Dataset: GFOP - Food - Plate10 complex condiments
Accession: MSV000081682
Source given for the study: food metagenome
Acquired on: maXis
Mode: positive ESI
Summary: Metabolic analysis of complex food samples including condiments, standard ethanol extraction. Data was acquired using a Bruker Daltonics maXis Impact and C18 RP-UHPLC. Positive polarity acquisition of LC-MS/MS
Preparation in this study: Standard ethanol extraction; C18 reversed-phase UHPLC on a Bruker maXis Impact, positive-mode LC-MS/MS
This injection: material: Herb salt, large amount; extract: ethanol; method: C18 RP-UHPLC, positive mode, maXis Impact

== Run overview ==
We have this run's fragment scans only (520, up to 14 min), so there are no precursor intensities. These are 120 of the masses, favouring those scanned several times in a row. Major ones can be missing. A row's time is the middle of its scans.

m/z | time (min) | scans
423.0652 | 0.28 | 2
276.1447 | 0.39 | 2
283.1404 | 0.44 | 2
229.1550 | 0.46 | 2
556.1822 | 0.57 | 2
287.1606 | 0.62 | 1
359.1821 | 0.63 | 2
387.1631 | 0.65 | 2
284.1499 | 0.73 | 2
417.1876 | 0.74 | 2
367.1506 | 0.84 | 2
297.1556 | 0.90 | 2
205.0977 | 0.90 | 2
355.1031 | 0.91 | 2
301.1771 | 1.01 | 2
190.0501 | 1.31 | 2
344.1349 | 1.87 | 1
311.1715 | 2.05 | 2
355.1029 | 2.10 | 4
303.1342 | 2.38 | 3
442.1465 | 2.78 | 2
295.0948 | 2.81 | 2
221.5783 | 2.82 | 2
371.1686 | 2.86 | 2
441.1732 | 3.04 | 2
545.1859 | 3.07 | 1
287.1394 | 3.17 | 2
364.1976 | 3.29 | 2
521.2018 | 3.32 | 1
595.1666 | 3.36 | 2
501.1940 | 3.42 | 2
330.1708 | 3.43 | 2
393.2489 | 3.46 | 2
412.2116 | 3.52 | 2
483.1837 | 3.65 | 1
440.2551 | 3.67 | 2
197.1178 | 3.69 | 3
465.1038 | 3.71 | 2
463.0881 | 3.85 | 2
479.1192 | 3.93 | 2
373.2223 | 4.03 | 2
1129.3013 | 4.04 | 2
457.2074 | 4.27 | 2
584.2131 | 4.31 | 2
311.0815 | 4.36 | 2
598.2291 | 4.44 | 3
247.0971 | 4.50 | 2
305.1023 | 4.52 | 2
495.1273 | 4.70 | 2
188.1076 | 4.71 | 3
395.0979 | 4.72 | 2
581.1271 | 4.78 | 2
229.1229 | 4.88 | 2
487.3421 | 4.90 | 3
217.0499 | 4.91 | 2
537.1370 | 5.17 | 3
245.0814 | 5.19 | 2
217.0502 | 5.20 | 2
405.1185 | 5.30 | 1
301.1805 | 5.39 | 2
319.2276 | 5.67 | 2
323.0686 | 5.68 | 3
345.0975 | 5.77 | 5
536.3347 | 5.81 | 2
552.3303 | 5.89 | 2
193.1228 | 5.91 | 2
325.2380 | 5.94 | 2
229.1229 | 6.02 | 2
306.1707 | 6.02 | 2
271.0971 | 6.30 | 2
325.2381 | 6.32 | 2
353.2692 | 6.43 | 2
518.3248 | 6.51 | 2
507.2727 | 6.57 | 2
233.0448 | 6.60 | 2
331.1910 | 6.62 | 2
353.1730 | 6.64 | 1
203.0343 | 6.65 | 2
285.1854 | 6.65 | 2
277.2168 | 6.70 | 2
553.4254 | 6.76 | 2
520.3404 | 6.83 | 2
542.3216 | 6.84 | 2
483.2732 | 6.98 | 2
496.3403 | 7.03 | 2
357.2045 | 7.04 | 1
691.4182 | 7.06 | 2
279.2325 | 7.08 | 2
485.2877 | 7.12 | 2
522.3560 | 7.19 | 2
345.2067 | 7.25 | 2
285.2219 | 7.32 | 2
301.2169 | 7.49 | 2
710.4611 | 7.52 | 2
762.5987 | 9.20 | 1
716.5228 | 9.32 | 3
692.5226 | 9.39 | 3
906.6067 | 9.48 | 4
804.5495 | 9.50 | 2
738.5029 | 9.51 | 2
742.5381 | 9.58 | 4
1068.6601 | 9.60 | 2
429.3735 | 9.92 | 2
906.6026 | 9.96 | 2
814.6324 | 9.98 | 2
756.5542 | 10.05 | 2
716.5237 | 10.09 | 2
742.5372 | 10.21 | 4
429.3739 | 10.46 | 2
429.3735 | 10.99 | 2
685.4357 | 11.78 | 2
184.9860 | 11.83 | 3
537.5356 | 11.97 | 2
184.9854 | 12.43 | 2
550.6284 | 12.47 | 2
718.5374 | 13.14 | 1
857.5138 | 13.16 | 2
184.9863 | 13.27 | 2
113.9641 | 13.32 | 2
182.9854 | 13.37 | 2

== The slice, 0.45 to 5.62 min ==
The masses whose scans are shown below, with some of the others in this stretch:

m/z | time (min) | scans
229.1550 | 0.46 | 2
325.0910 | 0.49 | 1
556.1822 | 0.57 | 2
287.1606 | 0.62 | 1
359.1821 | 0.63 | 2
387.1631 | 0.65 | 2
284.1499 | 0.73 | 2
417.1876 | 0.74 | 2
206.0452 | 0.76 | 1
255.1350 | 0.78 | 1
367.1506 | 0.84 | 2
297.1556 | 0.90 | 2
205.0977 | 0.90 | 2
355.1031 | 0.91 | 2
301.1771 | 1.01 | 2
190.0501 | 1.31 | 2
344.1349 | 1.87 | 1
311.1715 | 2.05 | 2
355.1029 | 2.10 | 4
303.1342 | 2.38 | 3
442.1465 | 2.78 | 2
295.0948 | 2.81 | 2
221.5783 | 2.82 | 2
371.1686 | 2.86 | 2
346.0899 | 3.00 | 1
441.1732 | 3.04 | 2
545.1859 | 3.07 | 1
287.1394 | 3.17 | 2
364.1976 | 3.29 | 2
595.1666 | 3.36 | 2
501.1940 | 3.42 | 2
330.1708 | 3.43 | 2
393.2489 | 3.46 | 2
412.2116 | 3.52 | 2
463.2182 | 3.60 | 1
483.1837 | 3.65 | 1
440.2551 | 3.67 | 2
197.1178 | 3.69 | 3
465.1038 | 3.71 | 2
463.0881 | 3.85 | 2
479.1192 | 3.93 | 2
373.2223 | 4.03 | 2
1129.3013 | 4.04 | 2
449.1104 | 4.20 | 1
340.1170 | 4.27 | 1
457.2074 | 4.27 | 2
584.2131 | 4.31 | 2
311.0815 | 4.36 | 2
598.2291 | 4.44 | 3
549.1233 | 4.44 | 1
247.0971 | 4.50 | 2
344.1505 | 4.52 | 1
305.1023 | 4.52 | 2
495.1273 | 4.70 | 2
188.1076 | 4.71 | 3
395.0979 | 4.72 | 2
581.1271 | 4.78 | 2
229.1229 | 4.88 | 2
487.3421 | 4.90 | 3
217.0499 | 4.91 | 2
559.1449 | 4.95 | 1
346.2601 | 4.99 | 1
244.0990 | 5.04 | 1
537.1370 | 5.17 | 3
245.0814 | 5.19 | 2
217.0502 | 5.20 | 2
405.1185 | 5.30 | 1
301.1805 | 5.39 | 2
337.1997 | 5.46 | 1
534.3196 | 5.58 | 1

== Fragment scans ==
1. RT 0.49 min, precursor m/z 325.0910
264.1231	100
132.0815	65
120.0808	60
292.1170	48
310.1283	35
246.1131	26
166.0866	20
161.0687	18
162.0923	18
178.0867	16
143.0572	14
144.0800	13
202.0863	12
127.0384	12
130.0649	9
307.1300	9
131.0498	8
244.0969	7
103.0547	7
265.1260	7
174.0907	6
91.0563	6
By mass alone: 132.0815 C9H10N+, 130.0649 C9H8N+, 120.0808 C8H10N+, 103.0547 C8H7+. Commonly read as 120.0808 (phenylalanine immonium), though other structures fit. No formula scored well. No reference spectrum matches.

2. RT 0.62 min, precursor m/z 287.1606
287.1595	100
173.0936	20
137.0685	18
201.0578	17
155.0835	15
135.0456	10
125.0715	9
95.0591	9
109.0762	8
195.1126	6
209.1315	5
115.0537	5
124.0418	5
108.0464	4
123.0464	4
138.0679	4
By mass alone: 125.0715 C6H9N2O+, 109.0762 C6H9N2+. No formula scored well. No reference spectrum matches.

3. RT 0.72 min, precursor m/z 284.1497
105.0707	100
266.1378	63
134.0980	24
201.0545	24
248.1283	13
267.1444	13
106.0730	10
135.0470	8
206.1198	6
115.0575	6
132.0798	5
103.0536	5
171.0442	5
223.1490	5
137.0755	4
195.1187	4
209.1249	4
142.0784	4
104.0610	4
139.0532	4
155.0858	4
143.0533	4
Composition C14H22NO5+; not identified further. A better scan would help confirm this.

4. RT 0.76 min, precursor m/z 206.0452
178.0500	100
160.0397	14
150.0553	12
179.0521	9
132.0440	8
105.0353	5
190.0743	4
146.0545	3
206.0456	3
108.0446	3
[M+H]+ of C10H7NO4; best candidate, uncertain: xanthurenic acid, O=C(O)c1cc(O)c2cccc(O)c2n1.
Fragment ions:
  132.0440 = C8H6NO+ (loss of C2H2O3)
  150.0553 = C8H8NO2+ (loss of C2O2)
  160.0397 = C9H6NO2+ (loss of CH2O2)
  178.0500 = C9H8NO3+ (loss of CO)
  206.0456 = C10H8NO4+ precursor
Ranked candidates for C10H7NO4 [M+H]+:
  xanthurenic acid, O=C(O)c1cc(O)c2cccc(O)c2n1, p=0.66
  6-hydroxykynurenic acid, O=C(O)c1cc(=O)c2cc(O)ccc2[nH]1, p=0.04
  other, p=0.30

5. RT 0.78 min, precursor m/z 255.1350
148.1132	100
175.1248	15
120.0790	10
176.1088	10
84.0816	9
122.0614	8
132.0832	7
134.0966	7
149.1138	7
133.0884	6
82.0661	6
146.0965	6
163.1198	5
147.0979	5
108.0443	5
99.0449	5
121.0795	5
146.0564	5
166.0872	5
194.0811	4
Ion C12H19N2O4+, likely [M+H]+ of C12H18N2O4; structure open.
Fragment ions:
  82.0661 = C5H8N+
  84.0816 = C5H10N+
  99.0449 = C5H7O2+
  108.0443 = C6H6NO+
  122.0614 = C7H8NO+
  134.0966 = C9H12N+
  146.0965 = C10H12N+
  148.1132 = C10H14N+
  166.0872 = C9H12NO2+ (loss of C3H7NO2)
  194.0811 = C10H12NO3+ (loss of C2H7NO)

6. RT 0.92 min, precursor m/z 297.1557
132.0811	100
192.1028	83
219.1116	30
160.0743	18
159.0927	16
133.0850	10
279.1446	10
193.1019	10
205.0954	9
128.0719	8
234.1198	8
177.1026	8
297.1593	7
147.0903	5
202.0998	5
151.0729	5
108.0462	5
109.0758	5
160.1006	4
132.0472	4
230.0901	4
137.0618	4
Tentative composition C13H21N4O4+.
Fragment ions:
  109.0758 = C6H9N2+
  128.0719 = C6H10NO2+
  132.0811 = C9H10N+
  159.0927 = C10H11N2+
  177.1026 = C10H13N2O+
  192.1028 = C11H14NO2+
  297.1593 = C13H21N4O4+ precursor
Ranked candidates for C13H20N4O4 [M+H]+:
  COC(=O)C(CCCNC(=N)N)n1c(C=O)ccc1CO (in silico), p=0.15
  other, p=0.85

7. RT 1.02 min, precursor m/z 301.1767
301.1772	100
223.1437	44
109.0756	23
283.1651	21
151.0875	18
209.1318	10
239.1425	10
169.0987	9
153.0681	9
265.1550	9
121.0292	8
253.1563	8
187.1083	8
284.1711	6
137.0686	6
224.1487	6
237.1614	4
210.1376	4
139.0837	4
Mass differences fit 2 H2O to 265.1550. By mass alone: 151.0875 C8H11N2O+. No formula scored well. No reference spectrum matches.

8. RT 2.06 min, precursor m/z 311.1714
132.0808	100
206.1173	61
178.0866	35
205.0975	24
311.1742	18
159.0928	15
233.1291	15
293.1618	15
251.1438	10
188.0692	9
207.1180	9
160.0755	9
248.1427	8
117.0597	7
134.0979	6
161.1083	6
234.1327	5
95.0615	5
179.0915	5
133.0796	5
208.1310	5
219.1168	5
Mass differences fit H2O to 293.1618. Ranked ion formulas (unconfirmed): C14H23N4O4+ 0.72. If right, neutral C14H22N4O4, [M+H]+. If C14H23N4O4+: fragments: 293.1618 C14H21N4O3+, 233.1291 C13H17N2O2+, 206.1173 C12H16NO2+, 205.0975 C11H13N2O2+, 178.0866 C10H12NO2+, 161.1083 C10H13N2+, 160.0755 C10H10NO+, 159.0928 C10H11N2+, 132.0808 C9H10N+, 95.0615 C5H7N2+. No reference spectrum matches.

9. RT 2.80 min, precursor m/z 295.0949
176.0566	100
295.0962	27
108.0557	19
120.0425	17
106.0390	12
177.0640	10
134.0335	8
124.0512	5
Composition C14H11N6O2+; not identified further.
Fragment ions:
  108.0557 = C5H6N3+
  120.0425 = C5H4N4+•
  124.0512 = C5H6N3O+
  176.0566 = C7H6N5O+
  295.0962 = C14H11N6O2+ precursor

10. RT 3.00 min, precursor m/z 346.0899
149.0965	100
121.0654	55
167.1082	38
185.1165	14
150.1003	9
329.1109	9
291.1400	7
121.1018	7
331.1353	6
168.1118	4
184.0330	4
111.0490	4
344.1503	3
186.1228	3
By mass alone: 149.0965 C10H13O+, 121.1018 C9H13+, 121.0654 C8H9O+. No formula scored well. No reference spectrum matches.

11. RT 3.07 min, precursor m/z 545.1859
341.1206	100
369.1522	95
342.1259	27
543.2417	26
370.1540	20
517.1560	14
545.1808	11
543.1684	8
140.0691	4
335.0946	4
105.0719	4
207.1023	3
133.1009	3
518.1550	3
Mass differences fit C2H4 to 517.1560, C6H8O6 to 369.1522. No formula scored well. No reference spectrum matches.

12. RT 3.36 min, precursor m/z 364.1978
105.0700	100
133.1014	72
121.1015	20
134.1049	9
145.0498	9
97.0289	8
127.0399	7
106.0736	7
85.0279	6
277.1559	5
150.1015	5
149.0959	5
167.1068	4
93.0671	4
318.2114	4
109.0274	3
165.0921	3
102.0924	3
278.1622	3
Tentative composition C16H30NO8+. Another ion of the same compound would help confirm this.
Fragment ions:
  85.0279 = C4H5O2+
  97.0289 = C5H5O2+
  105.0700 = C8H9+
  121.1015 = C9H13+
  127.0399 = C6H7O3+
  133.1014 = C10H13+
  145.0498 = C6H9O4+
  149.0959 = C10H13O+

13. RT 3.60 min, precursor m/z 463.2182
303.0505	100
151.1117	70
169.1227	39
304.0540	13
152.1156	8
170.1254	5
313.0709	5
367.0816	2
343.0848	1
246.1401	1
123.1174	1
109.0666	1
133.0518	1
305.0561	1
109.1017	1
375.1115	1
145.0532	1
Tentative composition C21H35O11+. Another ion of the same compound would help confirm this. Much of the strong signal is not assigned to this ion.

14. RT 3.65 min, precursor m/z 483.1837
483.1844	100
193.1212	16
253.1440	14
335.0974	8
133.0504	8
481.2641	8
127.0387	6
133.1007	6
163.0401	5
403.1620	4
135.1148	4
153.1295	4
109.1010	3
Ranked ion formulas (unconfirmed): C21H32NaO11+ 0.53. If right, neutral C21H32O11, [M+Na]+. If C21H32NaO11+: peaks explained: 403.1620 C18H27O10+, 253.1440 C14H21O4+, 193.1212 C10H18NaO2+, 163.0401 C9H7O3+, 133.1007 C10H13+, 133.0504 C5H9O4+, 127.0387 C6H7O3+, 109.1010 C8H13+. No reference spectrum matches.

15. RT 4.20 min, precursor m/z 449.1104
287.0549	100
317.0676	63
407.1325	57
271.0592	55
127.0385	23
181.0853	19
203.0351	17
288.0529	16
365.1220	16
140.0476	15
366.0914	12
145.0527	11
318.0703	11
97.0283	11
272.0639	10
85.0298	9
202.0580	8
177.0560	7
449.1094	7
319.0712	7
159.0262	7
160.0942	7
Tentative composition C21H21O11+.
Fragment ions:
  97.0283 = C5H5O2+
  127.0385 = C6H7O3+
  140.0476 = C7H8O3+•
  177.0560 = C10H9O3+
  203.0351 = C11H7O4+
  287.0549 = C15H11O6+
  317.0676 = C16H13O7+
  449.1094 = C21H21O11+ precursor

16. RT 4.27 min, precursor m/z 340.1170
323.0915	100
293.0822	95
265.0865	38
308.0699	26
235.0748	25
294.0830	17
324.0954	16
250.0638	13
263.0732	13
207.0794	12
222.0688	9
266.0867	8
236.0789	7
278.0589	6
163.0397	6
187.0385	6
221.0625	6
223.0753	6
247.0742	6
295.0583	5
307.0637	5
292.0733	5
Tentative composition C17H19NNaO5+. Another ion of the same compound would help confirm this.

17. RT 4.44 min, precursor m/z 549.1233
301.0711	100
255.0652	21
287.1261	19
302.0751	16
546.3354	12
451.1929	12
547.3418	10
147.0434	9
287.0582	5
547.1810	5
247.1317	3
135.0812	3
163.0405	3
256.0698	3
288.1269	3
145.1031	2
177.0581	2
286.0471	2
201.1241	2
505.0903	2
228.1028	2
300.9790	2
Tentative composition C25H25O14+.
Fragment ions:
  255.0652 = C15H11O4+
  301.0711 = C16H13O6+
Ranked candidates for C25H24O14 [M+H]+:
  COc1c(OC2OC(COC(=O)CC(=O)O)C(O)C(O)C2O)cc2occ(-c3ccc(O)cc3)c(=O)c2c1O, p=0.20
  Chrysoeriol 7-O-(6''-malonyl-glucoside), COc1cc(-c2cc(=O)c3c(O)cc(OC4OC(COC(=O)CC(=O)O)C(O)C(O)C4O)cc3o2)ccc1O, p=0.10
  COc1c(OC2OC(COC(=O)CC(=O)O)C(O)C(O)C2O)cc2oc(-c3ccc(O)cc3)cc(=O)c2c1O, p=0.07
  other, p=0.63

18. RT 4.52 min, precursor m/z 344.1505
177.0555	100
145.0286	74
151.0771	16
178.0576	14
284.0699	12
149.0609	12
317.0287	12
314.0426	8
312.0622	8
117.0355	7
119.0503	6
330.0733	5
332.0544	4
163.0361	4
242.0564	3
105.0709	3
Composition C19H22NO5+; not identified further. A better scan would help confirm this.
Fragment ions:
  119.0503 = C8H7O+
  145.0286 = C9H5O2+
  149.0609 = C9H9O2+
  177.0555 = C10H9O3+
  284.0699 = C16H12O5+•

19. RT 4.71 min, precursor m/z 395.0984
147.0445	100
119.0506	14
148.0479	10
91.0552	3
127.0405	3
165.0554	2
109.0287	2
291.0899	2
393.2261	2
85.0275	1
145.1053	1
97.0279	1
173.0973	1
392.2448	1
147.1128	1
Tentative composition C18H19O10+.
Fragment ions:
  147.0445 = C9H7O2+

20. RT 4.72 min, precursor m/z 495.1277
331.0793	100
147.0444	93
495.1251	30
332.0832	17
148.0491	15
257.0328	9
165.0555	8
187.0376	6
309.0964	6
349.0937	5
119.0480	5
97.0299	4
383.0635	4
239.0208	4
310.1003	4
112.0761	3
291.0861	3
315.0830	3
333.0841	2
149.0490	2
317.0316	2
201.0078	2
Ion C24H24NaO10+, likely [M+Na]+ of C24H24O10; structure open.
Fragment ions:
  119.0480 = C6H8NaO+
  147.0444 = C9H7O2+
  165.0555 = C9H9O3+
  187.0376 = C9H8NaO3+
  331.0793 = C15H16NaO7+
  349.0937 = C17H17O8+
  495.1251 = C24H24NaO10+ precursor
Ranked candidates for C24H24O10 [M+Na]+:
  O=C(C=Cc1ccc(O)cc1)OC1OC(CO)C(O)C(OC(=O)C=Cc2ccc(O)cc2)C1O (in silico), p=0.09
  O=C(C=Cc1ccc(O)cc1)OC1OC(CO)C(O)C(O)C1OC(=O)C=Cc1ccc(O)cc1 (in silico), p=0.08
  O=C(C=Cc1ccc(O)cc1)OCC1OC(OC(=O)C=Cc2ccc(O)cc2)C(O)C(O)C1O, p=0.08
  O=C(C=Cc1ccc(O)cc1)OC1OC(CO)C(OC(=O)C=Cc2ccc(O)cc2)C(O)C1O, p=0.08
  O=CC(OC(=O)C=Cc1ccc(O)cc1)C(OC(=O)C=Cc1ccc(O)cc1)C(O)C(O)CO, p=0.04
  other, p=0.63

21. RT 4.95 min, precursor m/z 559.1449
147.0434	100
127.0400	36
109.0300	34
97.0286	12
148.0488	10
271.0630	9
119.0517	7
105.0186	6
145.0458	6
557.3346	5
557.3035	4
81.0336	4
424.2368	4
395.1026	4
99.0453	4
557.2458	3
Tentative composition C27H27O13+. Another ion of the same compound would help confirm this.

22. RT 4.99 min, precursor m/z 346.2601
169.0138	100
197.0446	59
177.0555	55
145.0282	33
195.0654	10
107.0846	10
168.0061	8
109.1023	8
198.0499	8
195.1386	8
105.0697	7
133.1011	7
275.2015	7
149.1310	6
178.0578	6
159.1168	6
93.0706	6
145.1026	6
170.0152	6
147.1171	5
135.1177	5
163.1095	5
By mass alone: 135.1177 C10H15+, 133.1011 C10H13+, 105.0697 C8H9+, 93.0706 C7H9+. No formula scored well. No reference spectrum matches.

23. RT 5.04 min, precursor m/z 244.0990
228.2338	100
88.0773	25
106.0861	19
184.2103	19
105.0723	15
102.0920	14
By mass alone: 106.0861 C4H12NO2+, 102.0920 C5H12NO+. No formula scored well. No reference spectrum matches.

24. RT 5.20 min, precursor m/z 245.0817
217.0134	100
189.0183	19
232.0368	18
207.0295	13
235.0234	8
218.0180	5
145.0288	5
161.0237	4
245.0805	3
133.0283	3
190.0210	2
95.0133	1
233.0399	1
Ion C14H13O4+, likely [M+H]+ of C14H12O4; structure open. Much of the strong signal is not assigned to this ion.

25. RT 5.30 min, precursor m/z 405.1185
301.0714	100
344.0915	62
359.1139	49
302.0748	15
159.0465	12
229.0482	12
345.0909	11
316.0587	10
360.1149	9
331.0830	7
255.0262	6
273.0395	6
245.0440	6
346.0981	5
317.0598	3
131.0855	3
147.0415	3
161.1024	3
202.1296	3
Tentative composition C20H21O9+.
Fragment ions:
  245.0440 = C13H9O5+
  273.0395 = C14H9O6+
  301.0714 = C16H13O6+
  316.0587 = C16H12O7+•
  331.0830 = C17H15O7+ (loss of C3H6O2)
  344.0915 = C18H16O7+•
  359.1139 = C19H19O7+ (loss of CH2O2)
Ranked candidates for C20H20O9 [M+H]+:
  Sculezonone B, COc1c(O)c2c3c(c(O)c(O)c(C)c3c1O)C(=O)C(O)(C(C)(C)C(C)=O)C2=O, p=0.13
  other, p=0.87

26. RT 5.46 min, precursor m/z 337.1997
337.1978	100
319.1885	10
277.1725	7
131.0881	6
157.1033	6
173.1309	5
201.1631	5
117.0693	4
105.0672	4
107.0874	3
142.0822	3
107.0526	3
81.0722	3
Tentative composition C17H30NaO5+.

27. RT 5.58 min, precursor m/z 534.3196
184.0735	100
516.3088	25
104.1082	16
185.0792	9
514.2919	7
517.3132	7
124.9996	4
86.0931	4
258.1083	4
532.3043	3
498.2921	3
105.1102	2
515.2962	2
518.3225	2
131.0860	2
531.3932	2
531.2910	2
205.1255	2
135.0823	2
Probably PC 18:2, C26H48NO8P, as [M+H]+. A better scan would help confirm this.
Fragment ions:
  104.1082 = C5H14NO+
  124.9996 = C2H6O4P+
  184.0735 = C5H15NO4P+
  516.3088 = C26H47NO7P+ (loss of H2O)

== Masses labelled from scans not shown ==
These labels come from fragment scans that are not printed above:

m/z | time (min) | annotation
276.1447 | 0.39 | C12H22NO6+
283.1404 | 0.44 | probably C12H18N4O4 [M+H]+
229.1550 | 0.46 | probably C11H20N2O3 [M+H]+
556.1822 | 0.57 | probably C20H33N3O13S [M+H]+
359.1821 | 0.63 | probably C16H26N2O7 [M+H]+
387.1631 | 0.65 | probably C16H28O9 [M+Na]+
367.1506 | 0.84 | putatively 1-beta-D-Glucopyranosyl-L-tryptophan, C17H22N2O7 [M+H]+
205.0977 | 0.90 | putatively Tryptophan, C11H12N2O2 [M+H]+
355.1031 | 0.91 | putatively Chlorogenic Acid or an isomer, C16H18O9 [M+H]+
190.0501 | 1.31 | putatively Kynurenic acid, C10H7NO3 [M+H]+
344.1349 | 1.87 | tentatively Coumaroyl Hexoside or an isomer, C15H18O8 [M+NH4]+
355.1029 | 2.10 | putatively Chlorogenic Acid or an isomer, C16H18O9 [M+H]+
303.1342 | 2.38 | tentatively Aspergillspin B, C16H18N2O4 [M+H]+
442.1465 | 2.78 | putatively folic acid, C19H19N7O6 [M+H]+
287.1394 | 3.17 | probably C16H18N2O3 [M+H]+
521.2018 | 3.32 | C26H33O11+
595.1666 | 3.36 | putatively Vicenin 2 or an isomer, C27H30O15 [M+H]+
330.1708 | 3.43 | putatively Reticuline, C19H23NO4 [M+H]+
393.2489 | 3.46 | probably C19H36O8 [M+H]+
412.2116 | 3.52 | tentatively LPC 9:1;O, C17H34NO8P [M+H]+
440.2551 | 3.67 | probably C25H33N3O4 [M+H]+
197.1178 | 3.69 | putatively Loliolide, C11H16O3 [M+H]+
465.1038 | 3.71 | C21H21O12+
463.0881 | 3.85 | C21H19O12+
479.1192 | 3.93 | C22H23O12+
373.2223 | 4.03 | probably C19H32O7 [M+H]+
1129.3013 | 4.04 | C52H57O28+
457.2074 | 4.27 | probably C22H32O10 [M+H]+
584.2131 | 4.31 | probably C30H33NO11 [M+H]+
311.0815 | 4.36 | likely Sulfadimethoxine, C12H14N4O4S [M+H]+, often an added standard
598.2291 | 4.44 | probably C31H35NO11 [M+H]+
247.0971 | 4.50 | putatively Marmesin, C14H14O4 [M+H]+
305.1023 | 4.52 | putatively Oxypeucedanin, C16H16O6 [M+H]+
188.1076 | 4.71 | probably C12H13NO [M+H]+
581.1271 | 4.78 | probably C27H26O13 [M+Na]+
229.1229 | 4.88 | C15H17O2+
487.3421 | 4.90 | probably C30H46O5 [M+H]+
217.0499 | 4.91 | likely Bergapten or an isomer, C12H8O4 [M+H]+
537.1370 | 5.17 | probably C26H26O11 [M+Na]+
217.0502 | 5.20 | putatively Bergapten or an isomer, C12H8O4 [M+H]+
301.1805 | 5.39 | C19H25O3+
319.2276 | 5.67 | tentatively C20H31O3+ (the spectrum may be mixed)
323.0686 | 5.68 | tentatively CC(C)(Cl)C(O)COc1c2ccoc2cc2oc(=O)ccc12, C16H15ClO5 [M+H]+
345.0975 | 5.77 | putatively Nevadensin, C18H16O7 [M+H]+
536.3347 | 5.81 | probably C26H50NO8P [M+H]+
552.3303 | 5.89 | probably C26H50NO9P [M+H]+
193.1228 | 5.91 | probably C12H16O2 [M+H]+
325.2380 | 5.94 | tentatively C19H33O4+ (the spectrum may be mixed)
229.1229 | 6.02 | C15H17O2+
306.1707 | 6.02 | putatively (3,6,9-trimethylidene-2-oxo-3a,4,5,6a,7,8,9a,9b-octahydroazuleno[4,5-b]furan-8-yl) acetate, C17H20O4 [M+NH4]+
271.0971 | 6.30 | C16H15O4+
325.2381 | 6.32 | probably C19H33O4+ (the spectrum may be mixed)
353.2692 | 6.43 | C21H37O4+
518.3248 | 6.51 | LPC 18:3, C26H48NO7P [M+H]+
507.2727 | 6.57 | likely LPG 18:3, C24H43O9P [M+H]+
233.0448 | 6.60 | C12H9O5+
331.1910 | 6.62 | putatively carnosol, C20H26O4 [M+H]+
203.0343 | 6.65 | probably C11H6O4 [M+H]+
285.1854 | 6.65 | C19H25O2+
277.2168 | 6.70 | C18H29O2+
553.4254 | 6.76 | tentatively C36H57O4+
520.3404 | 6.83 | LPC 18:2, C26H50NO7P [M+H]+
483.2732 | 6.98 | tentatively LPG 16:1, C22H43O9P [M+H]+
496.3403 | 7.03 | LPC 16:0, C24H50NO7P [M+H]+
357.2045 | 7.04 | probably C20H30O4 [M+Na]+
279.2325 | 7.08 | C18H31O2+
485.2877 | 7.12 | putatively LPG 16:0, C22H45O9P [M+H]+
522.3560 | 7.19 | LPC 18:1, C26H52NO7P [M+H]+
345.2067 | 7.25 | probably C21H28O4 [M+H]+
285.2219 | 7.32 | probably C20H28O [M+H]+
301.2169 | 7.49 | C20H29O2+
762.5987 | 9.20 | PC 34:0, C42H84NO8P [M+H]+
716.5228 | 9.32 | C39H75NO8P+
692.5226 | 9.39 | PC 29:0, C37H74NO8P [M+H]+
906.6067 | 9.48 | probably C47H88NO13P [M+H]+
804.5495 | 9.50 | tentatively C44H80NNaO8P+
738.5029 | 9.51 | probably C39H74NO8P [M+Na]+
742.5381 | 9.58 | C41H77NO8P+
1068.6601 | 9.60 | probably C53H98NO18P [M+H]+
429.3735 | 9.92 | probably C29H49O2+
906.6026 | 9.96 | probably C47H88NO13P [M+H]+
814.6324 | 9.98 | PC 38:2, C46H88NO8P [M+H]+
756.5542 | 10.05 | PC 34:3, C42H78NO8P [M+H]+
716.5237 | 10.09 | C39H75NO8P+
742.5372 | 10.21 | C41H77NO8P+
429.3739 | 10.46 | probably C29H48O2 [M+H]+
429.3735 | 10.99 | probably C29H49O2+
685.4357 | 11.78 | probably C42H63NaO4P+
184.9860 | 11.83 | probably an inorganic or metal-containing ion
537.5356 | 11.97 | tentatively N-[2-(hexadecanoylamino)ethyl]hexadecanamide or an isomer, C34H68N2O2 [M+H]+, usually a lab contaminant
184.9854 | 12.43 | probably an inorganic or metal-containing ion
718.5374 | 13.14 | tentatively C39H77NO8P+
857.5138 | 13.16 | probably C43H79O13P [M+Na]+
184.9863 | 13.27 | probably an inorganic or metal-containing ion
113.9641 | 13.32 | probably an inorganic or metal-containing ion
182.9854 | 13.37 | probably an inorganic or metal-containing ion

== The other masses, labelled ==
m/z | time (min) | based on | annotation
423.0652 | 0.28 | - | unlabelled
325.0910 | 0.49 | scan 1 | unlabelled
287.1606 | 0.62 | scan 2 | unlabelled
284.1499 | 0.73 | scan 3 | probably C14H22NO5+
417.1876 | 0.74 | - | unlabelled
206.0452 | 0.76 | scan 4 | tentatively xanthurenic acid, C10H7NO4 [M+H]+
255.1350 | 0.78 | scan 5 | probably C12H18N2O4 [M+H]+
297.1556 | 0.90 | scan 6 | tentatively C13H21N4O4+
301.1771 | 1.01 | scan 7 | unlabelled
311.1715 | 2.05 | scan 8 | unlabelled
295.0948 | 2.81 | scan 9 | C14H11N6O2+
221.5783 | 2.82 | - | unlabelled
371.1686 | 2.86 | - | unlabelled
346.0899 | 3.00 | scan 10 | unlabelled
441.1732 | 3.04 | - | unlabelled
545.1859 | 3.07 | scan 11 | unlabelled
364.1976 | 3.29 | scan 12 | tentatively C16H30NO8+
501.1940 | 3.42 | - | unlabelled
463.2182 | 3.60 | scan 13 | tentatively C21H35O11+ (the spectrum may be mixed)
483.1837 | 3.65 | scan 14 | unlabelled
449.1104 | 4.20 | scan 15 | tentatively C21H21O11+
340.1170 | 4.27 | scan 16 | tentatively C17H19NNaO5+
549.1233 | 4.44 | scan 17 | tentatively C25H25O14+
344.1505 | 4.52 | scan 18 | probably C19H22NO5+
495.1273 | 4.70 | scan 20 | probably C24H24O10 [M+Na]+
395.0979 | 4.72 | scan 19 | tentatively C18H19O10+
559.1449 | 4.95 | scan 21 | tentatively C27H27O13+
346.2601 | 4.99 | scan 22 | unlabelled
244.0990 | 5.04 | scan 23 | unlabelled
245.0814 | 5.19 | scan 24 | probably C14H12O4 [M+H]+ (the spectrum may be mixed)
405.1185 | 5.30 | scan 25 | tentatively C20H21O9+
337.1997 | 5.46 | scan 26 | tentatively C17H30NaO5+
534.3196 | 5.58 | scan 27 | likely PC 18:2, C26H48NO8P [M+H]+
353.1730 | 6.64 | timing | probably [M+Na]+ of the molecule that gives 331.1910 (putatively carnosol)
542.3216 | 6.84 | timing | probably [M+Na]+ of the molecule that gives 520.3404 (LPC 18:2)
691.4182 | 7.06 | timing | probably [2M+Na]+ of the molecule that gives 357.2045 (C20H30O4)
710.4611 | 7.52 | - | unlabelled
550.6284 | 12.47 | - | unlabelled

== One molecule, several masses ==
- At 6.62 min, 2 masses probably come from one molecule, putatively carnosol (C20H26O4): 331.1910 [M+H]+ and 353.1730 [M+Na]+.
- At 6.83 min, 2 masses probably come from one molecule, LPC 18:2 (C26H50NO7P): 520.3404 [M+H]+ and 542.3216 [M+Na]+.
- At 7.04 min, 2 masses probably come from one molecule, C20H30O4: 357.2045 [M+Na]+ and 691.4182 [2M+Na]+.